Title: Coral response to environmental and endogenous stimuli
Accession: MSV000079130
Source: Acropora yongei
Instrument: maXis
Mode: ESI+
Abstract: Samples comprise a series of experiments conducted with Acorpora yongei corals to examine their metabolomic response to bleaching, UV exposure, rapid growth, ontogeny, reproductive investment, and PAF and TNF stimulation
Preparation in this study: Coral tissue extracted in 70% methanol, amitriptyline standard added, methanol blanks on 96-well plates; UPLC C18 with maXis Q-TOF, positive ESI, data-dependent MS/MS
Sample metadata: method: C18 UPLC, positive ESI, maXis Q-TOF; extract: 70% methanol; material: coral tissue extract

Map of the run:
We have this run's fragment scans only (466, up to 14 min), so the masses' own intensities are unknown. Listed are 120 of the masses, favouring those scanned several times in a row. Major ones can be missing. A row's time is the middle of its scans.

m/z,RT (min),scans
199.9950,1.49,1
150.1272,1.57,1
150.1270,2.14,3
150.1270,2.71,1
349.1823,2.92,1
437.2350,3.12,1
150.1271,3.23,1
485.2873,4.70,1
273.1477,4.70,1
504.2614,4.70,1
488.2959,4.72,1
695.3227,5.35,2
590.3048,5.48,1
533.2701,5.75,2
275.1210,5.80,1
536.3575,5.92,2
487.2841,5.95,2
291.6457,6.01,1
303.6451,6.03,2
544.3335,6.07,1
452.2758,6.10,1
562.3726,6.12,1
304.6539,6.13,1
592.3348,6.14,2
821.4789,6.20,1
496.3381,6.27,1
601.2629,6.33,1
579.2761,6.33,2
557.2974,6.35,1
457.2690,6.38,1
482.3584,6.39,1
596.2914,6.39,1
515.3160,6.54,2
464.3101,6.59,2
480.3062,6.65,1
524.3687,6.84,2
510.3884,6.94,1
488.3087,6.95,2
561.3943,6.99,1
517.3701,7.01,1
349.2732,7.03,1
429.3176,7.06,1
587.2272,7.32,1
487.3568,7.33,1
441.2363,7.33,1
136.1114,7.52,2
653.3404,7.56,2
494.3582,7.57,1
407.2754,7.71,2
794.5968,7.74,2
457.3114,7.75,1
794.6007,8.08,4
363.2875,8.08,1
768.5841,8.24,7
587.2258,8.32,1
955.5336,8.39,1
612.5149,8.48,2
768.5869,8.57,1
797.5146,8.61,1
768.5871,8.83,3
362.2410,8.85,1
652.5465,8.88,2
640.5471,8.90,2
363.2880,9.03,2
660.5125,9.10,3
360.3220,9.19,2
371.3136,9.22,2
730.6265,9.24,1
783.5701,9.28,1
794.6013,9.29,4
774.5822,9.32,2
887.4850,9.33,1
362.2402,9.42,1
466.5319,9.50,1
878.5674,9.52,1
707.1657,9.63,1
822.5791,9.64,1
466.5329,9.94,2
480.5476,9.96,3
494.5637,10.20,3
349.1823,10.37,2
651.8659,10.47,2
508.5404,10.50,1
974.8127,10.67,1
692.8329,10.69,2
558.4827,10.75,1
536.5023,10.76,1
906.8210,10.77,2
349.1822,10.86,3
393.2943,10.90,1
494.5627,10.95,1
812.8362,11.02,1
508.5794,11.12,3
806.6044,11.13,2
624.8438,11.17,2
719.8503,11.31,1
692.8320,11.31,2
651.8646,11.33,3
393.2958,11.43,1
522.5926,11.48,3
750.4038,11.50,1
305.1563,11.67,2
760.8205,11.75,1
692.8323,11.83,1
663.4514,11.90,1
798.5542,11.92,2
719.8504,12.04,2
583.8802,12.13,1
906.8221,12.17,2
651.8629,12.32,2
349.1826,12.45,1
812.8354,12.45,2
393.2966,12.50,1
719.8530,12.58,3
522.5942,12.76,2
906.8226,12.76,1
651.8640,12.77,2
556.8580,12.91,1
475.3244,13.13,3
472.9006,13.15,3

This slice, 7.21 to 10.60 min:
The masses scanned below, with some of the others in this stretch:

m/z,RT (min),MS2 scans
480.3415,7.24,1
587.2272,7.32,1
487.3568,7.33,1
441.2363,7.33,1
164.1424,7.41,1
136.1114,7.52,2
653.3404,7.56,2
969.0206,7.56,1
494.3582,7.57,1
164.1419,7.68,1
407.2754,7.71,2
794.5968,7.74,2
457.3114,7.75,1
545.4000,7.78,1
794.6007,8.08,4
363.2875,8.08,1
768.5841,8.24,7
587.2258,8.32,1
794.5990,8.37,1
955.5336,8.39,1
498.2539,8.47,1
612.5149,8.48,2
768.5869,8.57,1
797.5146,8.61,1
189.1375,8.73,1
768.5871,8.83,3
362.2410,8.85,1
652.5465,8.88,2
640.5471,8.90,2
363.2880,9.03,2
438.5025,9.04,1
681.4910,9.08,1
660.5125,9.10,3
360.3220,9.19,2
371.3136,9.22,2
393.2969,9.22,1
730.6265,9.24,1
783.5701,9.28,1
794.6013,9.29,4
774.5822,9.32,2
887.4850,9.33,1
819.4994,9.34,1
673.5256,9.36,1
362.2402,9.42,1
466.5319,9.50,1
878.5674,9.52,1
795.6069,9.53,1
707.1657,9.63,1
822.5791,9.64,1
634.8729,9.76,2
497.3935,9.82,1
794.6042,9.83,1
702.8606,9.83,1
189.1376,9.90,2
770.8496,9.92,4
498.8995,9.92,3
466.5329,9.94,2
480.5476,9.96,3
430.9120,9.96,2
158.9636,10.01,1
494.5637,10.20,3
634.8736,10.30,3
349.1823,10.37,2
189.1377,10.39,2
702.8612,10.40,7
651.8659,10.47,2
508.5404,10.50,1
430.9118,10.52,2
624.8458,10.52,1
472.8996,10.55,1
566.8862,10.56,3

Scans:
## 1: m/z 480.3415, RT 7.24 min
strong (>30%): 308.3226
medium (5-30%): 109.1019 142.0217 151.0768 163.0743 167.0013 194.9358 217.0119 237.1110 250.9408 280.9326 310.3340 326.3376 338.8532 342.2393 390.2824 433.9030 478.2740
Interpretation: Ion formula probably C24H51NO6P+. This scan alone may not settle the call.

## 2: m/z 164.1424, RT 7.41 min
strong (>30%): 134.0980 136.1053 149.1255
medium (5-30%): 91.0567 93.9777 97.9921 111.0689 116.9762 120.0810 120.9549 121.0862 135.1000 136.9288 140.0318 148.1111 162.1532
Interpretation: Ion formula probably C11H18N+. Much of the strong signal is not assigned to this ion.

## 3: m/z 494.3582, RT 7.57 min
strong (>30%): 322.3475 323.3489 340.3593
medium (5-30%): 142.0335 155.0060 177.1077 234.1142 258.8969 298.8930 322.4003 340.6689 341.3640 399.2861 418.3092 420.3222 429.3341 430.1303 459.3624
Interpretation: Likely the lipid LPE O-20:1 (C25H52NO6P, [M+H]+). (p = 0.75).
Peak formulas, by exact mass: 420.3222 = C22H47NO4P+ (loss of C3H6O2) | 418.3092 = C22H45NO4P+ (loss of C3H8O2) | 399.2861 = C19H44O6P+ (loss of C6H9N) | 340.3593 = C22H46NO+ | 322.3475 = C22H44N+

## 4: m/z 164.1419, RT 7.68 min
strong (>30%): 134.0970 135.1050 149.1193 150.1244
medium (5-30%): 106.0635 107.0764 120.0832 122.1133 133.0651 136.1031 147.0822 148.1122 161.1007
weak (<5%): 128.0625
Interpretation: Ion C11H18N+, likely [M+H]+ of C11H17N; structure open. (p = 0.90).
Candidates, with the chance of each: N-ethyl-N,2,6-trimethylaniline, CCN(C)c1c(C)cccc1C as [M+H]+: 0.06 | ethyl-dimethyl-(3-methylphenyl)azanium, CC[N+](C)(C)c1cccc(C)c1 as [M]+: 0.04 | something else: 0.90
Peak formulas, by exact mass: 148.1122 = C10H14N+ (loss of CH4) | 134.0970 = C9H12N+ (loss of C2H6) | 106.0635 = C7H8N+ (loss of C4H10)

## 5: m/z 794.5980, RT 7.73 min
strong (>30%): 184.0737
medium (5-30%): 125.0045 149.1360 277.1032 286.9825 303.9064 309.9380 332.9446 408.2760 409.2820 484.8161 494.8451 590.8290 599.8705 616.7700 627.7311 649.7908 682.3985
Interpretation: Tentatively the lipid PC O-38:5 (C46H84NO7P, [M+H]+).

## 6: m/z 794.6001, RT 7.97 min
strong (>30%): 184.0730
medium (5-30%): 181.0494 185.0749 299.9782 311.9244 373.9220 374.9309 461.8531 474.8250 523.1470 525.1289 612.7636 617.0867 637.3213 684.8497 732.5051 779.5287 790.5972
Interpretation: Tentatively the lipid PC O-38:5 (C46H84NO7P, [M+H]+). Much of the strong signal is not assigned to this ion.

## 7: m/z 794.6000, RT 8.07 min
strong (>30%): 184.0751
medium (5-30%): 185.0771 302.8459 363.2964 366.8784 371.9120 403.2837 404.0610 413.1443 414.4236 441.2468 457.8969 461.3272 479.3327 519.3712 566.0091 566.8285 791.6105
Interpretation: Tentatively the lipid PC O-38:5 (C46H84NO7P, [M+H]+).

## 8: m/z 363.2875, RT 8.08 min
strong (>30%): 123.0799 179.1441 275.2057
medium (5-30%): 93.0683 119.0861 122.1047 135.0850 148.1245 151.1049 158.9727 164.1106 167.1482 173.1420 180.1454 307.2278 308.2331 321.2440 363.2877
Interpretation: Ion formula probably C23H39O3+. This scan alone may not settle the call. (p = 0.68).
Peak formulas, by exact mass: 363.2877 = precursor | 321.2440 = C20H33O3+ (loss of C3H6) | 307.2278 = C19H31O3+ (loss of C4H8) | 179.1441 = C12H19O+ | 123.0799 = C8H11O+ | 119.0861 = C9H11+ | 93.0683 = C7H9+

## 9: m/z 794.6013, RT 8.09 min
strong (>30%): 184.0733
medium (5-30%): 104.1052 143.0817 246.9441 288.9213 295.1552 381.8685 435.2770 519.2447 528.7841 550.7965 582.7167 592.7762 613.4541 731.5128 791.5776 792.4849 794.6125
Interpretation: Tentatively the lipid PC O-38:5 (C46H84NO7P, [M+H]+). (p = 0.64).
Peak formulas, by exact mass: 794.6125 = precursor | 613.4541 = C35H66O6P+ | 184.0733 = C5H15NO4P+ | 104.1052 = C5H14NO+

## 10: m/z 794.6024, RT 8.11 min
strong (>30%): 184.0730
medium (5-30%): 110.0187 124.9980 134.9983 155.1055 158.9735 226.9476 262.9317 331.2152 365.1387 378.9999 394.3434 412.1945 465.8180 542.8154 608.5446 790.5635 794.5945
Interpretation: Likely the lipid PC O-38:5 (C46H84NO7P, [M+H]+). (p = 0.75).
Peak formulas, by exact mass: 184.0730 = C5H15NO4P+ | 155.1055 = C9H15O2+ | 124.9980 = C2H6O4P+

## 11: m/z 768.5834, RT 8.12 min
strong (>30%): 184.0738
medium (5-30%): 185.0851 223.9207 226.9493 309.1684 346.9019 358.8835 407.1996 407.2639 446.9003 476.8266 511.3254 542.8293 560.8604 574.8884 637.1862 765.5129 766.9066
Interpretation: Ion formula probably C44H83NO7P+.

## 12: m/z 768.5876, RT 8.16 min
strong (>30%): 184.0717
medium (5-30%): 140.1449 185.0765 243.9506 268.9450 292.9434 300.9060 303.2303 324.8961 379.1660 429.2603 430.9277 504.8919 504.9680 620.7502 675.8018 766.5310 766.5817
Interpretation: Tentatively the lipid PC O-36:4 (C44H83NO7P, [M]+).

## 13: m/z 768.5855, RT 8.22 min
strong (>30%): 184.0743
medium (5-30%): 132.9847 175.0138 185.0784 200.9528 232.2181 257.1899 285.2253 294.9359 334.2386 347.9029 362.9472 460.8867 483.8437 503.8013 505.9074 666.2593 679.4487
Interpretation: Ion formula probably C44H83NO7P+. Much of the strong signal is not assigned to this ion.

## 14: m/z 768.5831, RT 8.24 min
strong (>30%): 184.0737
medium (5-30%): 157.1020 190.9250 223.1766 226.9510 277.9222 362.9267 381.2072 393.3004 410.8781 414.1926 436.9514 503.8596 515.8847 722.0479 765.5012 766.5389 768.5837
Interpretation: Ion formula probably C44H81NO7P+. What was isolated is the M+2 isotope of that ion.

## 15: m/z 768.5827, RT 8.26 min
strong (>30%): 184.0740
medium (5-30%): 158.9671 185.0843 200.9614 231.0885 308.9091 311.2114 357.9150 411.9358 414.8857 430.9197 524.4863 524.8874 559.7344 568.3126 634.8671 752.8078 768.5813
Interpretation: Ion formula probably C44H83NO7P+. (p = 0.58).
Peak formulas, by exact mass: 768.5813 = precursor | 524.4863 = C36H62NO+

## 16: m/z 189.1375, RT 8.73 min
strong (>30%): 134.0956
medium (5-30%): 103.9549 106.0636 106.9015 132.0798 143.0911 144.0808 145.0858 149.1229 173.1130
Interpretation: Ion formula probably C12H17N2+. This scan alone may not settle the call. (p = 0.81).
Peak formulas, by exact mass: 144.0808 = C10H10N+ (loss of C2H7N) | 134.0956 = C9H12N+ (loss of C3H5N) | 132.0798 = C9H10N+ (loss of C3H7N) | 106.0636 = C7H8N+ (loss of C5H9N)

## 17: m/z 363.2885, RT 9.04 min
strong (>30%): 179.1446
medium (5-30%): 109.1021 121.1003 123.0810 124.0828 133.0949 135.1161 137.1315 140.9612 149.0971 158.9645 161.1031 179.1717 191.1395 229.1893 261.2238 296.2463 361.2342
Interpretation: Ion formula probably C23H39O3+. (p = 0.58).
Candidates for C23H38O3 [M+H]+, with the chance of each: CC(CC1C2CCC(C2)C1C)C(=O)OCOC1CC2CCC1(C)C2(C)C: 0.15 | methyl 11-(3,4-dimethyl-5-pentylfuran-2-yl)undec-10-enoate, CCCCCc1oc(C=CCCCCCCCCC(=O)OC)c(C)c1C: 0.03 | something else: 0.82
Peak formulas, by exact mass: 261.2238 = C18H29O+ | 179.1446 = C12H19O+ | 149.0971 = C10H13O+ | 137.1315 = C10H17+ | 135.1161 = C10H15+ | 123.0810 = C8H11O+ | 121.1003 = C9H13+ | 109.1021 = C8H13+

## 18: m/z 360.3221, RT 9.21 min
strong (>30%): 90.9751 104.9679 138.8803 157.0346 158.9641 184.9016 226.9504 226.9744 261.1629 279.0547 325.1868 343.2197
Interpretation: Ion formula probably C22H43NNaO+. Another ion of the same compound would help confirm this. Much of the strong signal is not assigned to this ion.

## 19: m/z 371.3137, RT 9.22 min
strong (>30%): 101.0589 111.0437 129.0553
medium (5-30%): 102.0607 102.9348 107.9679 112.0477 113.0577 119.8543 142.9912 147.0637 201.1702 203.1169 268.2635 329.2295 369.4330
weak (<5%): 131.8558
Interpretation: Ion formula probably C22H43O4+. This scan alone may not settle the call. (p = 0.82).
Peak formulas, by exact mass: 147.0637 = C6H11O4+ | 129.0553 = C6H9O3+ | 113.0577 = C6H9O2+ | 111.0437 = C6H7O2+ | 101.0589 = C5H9O2+

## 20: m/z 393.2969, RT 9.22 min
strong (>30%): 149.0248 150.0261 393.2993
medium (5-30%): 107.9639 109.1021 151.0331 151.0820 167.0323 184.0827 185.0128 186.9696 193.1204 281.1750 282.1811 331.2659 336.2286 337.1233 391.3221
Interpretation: Ion formula probably C22H42NaO4+. Much of the strong signal is not assigned to this ion.

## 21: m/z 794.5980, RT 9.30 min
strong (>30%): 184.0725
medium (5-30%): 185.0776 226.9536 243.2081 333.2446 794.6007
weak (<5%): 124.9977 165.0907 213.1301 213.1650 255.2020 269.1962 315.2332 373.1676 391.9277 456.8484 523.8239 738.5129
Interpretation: Ion C46H85NO7P+, likely [M+H]+ of C46H84NO7P; structure open. (p = 0.84). Likely class: Glycerophospholipids.
Peak formulas, by exact mass: 794.6007 = precursor | 243.2081 = C18H27+ | 184.0725 = C5H15NO4P+

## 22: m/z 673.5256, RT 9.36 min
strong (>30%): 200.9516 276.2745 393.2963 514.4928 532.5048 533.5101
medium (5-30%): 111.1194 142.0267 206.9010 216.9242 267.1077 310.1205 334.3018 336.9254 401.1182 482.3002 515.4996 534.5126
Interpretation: Tentatively the lipid PE-Cer 35:2;O2 (C37H73N2O6P, [M+H]+).

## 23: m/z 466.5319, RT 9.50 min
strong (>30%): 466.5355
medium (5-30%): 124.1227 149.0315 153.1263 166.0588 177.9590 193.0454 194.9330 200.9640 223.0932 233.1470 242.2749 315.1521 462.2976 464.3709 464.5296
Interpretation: Ion formula probably C32H68N+. This scan alone may not settle the call.

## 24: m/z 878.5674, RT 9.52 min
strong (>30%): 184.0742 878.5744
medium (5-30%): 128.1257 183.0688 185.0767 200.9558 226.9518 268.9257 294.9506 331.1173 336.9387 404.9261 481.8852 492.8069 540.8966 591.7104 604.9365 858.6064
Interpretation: Likely the lipid PC 44:12 (C52H80NO8P, [M+H]+). This scan alone may not settle the call. (p = 0.73)

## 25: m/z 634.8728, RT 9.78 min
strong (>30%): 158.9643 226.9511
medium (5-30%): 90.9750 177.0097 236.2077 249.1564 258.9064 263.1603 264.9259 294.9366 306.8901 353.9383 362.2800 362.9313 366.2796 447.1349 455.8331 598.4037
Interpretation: Reads as salt cluster ion. This scan alone may not settle the call. (p = 0.78)

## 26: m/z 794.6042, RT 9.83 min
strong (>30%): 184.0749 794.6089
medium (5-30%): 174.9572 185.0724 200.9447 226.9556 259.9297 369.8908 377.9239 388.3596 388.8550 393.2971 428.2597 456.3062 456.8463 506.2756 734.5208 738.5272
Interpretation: Tentatively the lipid PC O-38:5 (C46H84NO7P, [M+H]+). (p = 0.70).
Peak formulas, by exact mass: 794.6089 = precursor | 456.3062 = C21H47NO7P+ | 393.2971 = C24H41O4+ | 388.3596 = C26H46NO+

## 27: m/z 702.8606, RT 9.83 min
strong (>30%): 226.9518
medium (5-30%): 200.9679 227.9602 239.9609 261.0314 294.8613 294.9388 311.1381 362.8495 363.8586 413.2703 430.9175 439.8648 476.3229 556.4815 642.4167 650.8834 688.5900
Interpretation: Reads as salt cluster ion. This scan alone may not settle the call. (p = 0.80)

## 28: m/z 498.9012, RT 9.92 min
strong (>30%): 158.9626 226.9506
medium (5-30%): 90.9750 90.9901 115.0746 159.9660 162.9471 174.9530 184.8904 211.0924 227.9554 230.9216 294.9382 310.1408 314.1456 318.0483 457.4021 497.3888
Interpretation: Reads as salt cluster ion. This scan alone may not settle the call. (p = 0.68)

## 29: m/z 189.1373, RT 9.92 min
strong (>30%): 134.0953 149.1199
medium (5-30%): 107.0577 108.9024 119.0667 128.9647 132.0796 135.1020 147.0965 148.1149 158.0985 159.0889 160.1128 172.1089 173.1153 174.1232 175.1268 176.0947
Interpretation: Composition C12H17N2+; not identified further. This scan alone may not settle the call. (p = 0.92).
Peak formulas, by exact mass: 160.1128 = C11H14N+ (loss of CH3N) | 134.0953 = C9H12N+ (loss of C3H5N) | 132.0796 = C9H10N+ (loss of C3H7N)

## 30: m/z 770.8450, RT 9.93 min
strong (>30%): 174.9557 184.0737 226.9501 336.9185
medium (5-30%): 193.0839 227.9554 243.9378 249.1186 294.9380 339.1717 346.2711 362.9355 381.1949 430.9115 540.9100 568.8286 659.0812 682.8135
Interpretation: Likely salt cluster ion: C11H7O18F6Na10+. This scan alone may not settle the call. (p = 0.76)

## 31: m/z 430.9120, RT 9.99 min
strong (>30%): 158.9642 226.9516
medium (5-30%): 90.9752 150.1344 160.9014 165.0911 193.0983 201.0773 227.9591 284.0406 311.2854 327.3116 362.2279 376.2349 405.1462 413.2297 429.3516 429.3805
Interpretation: Reads as salt cluster ion. This scan alone may not settle the call. (p = 0.68)

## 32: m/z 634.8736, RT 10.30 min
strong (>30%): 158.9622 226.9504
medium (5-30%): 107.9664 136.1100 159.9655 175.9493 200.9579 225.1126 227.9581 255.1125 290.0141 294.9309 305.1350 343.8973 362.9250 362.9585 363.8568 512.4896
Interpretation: Reads as salt cluster ion. This scan alone may not settle the call. (p = 0.76)

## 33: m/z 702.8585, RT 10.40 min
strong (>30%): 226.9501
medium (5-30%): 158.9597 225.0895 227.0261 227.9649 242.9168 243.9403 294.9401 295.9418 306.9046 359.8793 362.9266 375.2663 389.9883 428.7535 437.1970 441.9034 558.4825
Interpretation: Reads as salt cluster ion. This scan alone may not settle the call. (p = 0.80)

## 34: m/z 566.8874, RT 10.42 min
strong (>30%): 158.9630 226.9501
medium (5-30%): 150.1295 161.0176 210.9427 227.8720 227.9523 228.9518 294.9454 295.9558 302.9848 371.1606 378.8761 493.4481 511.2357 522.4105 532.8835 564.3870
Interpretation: Reads as salt cluster ion. This scan alone may not settle the call. (p = 0.70)

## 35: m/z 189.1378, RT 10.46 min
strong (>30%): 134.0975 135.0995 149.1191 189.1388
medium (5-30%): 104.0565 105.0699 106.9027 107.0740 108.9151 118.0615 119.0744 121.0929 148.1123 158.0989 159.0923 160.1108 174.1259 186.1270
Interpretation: Ion formula probably C12H17N2+. This scan alone may not settle the call. (p = 0.90).
Peak formulas, by exact mass: 189.1388 = precursor | 160.1108 = C11H14N+ (loss of CH3N) | 159.0923 = C10H11N2+ (loss of C2H6) | 148.1123 = C10H14N+ (loss of C2H3N) | 134.0975 = C9H12N+ (loss of C3H5N) | 105.0699 = C8H9+ (loss of C4H8N2)

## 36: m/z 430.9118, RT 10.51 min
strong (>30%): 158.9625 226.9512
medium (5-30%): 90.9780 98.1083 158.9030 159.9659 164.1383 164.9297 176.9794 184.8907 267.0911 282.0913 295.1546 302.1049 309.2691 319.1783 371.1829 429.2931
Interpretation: Reads as salt cluster ion. This scan alone may not settle the call. (p = 0.53)

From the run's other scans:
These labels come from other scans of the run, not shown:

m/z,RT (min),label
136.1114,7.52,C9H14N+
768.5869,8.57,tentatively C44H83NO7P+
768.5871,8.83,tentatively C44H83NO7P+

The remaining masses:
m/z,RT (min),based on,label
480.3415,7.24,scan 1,tentatively C24H51NO6P+
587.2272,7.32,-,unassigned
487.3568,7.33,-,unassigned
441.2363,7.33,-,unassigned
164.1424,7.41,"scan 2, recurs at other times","tentatively C11H18N+ (the spectrum may be mixed) (perhaps background, or a peak's tail)"
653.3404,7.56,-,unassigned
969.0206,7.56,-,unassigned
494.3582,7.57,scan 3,"likely LPE O-20:1, C25H52NO6P [M+H]+"
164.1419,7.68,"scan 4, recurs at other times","probably C11H17N [M+H]+ (perhaps background, or a peak's tail)"
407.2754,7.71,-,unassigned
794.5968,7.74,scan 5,"tentatively PC O-38:5, C46H84NO7P [M+H]+"
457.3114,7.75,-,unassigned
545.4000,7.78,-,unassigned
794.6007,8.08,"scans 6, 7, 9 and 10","likely PC O-38:5, C46H84NO7P [M+H]+"
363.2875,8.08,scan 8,tentatively C23H39O3+
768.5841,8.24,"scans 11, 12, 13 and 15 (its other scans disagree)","tentatively PC O-36:4, C44H83NO7P [M]+"
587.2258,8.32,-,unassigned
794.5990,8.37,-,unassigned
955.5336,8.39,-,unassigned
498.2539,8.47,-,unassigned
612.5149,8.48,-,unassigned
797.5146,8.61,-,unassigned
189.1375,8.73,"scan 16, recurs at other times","tentatively C12H17N2+ (perhaps background, or a peak's tail)"
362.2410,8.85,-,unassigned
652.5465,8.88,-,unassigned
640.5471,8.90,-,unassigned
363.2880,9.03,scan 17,tentatively C23H39O3+
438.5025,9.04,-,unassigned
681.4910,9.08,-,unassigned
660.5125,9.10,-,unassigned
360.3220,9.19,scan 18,tentatively C22H43NNaO+ (the spectrum may be mixed)
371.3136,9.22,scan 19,tentatively C22H43O4+
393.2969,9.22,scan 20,tentatively C22H42NaO4+ (the spectrum may be mixed)
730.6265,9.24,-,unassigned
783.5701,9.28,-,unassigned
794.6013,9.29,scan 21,probably C46H84NO7P [M+H]+
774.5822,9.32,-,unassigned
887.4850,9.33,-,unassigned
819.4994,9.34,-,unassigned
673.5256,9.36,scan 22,"tentatively PE-Cer 35:2;O2, C37H73N2O6P [M+H]+"
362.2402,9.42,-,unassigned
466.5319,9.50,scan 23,tentatively C32H68N+
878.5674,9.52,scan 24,"likely PC 44:12, C52H80NO8P [M+H]+"
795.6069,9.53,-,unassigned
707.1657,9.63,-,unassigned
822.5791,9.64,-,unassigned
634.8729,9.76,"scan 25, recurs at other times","probably a salt cluster ion (perhaps background, or a peak's tail)"
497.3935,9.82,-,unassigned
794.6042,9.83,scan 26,"tentatively PC O-38:5, C46H84NO7P [M+H]+"
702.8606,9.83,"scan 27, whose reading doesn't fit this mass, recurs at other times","unassigned (perhaps background, or a peak's tail)"
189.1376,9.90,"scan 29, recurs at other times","probably C12H17N2+ (perhaps background, or a peak's tail)"
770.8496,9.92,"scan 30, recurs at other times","probably a salt cluster ion (perhaps background, or a peak's tail)"
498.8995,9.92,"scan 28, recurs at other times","probably a salt cluster ion (perhaps background, or a peak's tail)"
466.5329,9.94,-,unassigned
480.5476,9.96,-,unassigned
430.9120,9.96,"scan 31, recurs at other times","probably a salt cluster ion (perhaps background, or a peak's tail)"
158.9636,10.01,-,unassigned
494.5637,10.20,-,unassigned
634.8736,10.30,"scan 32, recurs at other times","probably a salt cluster ion (perhaps background, or a peak's tail)"
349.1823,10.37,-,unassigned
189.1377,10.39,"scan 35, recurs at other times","tentatively C12H17N2+ (perhaps background, or a peak's tail)"
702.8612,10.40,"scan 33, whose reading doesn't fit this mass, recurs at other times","unassigned (perhaps background, or a peak's tail)"
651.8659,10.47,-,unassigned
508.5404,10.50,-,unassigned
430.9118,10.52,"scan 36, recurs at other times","probably a salt cluster ion (perhaps background, or a peak's tail)"
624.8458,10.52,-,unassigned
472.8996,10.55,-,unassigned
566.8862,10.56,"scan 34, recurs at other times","probably a salt cluster ion (perhaps background, or a peak's tail)"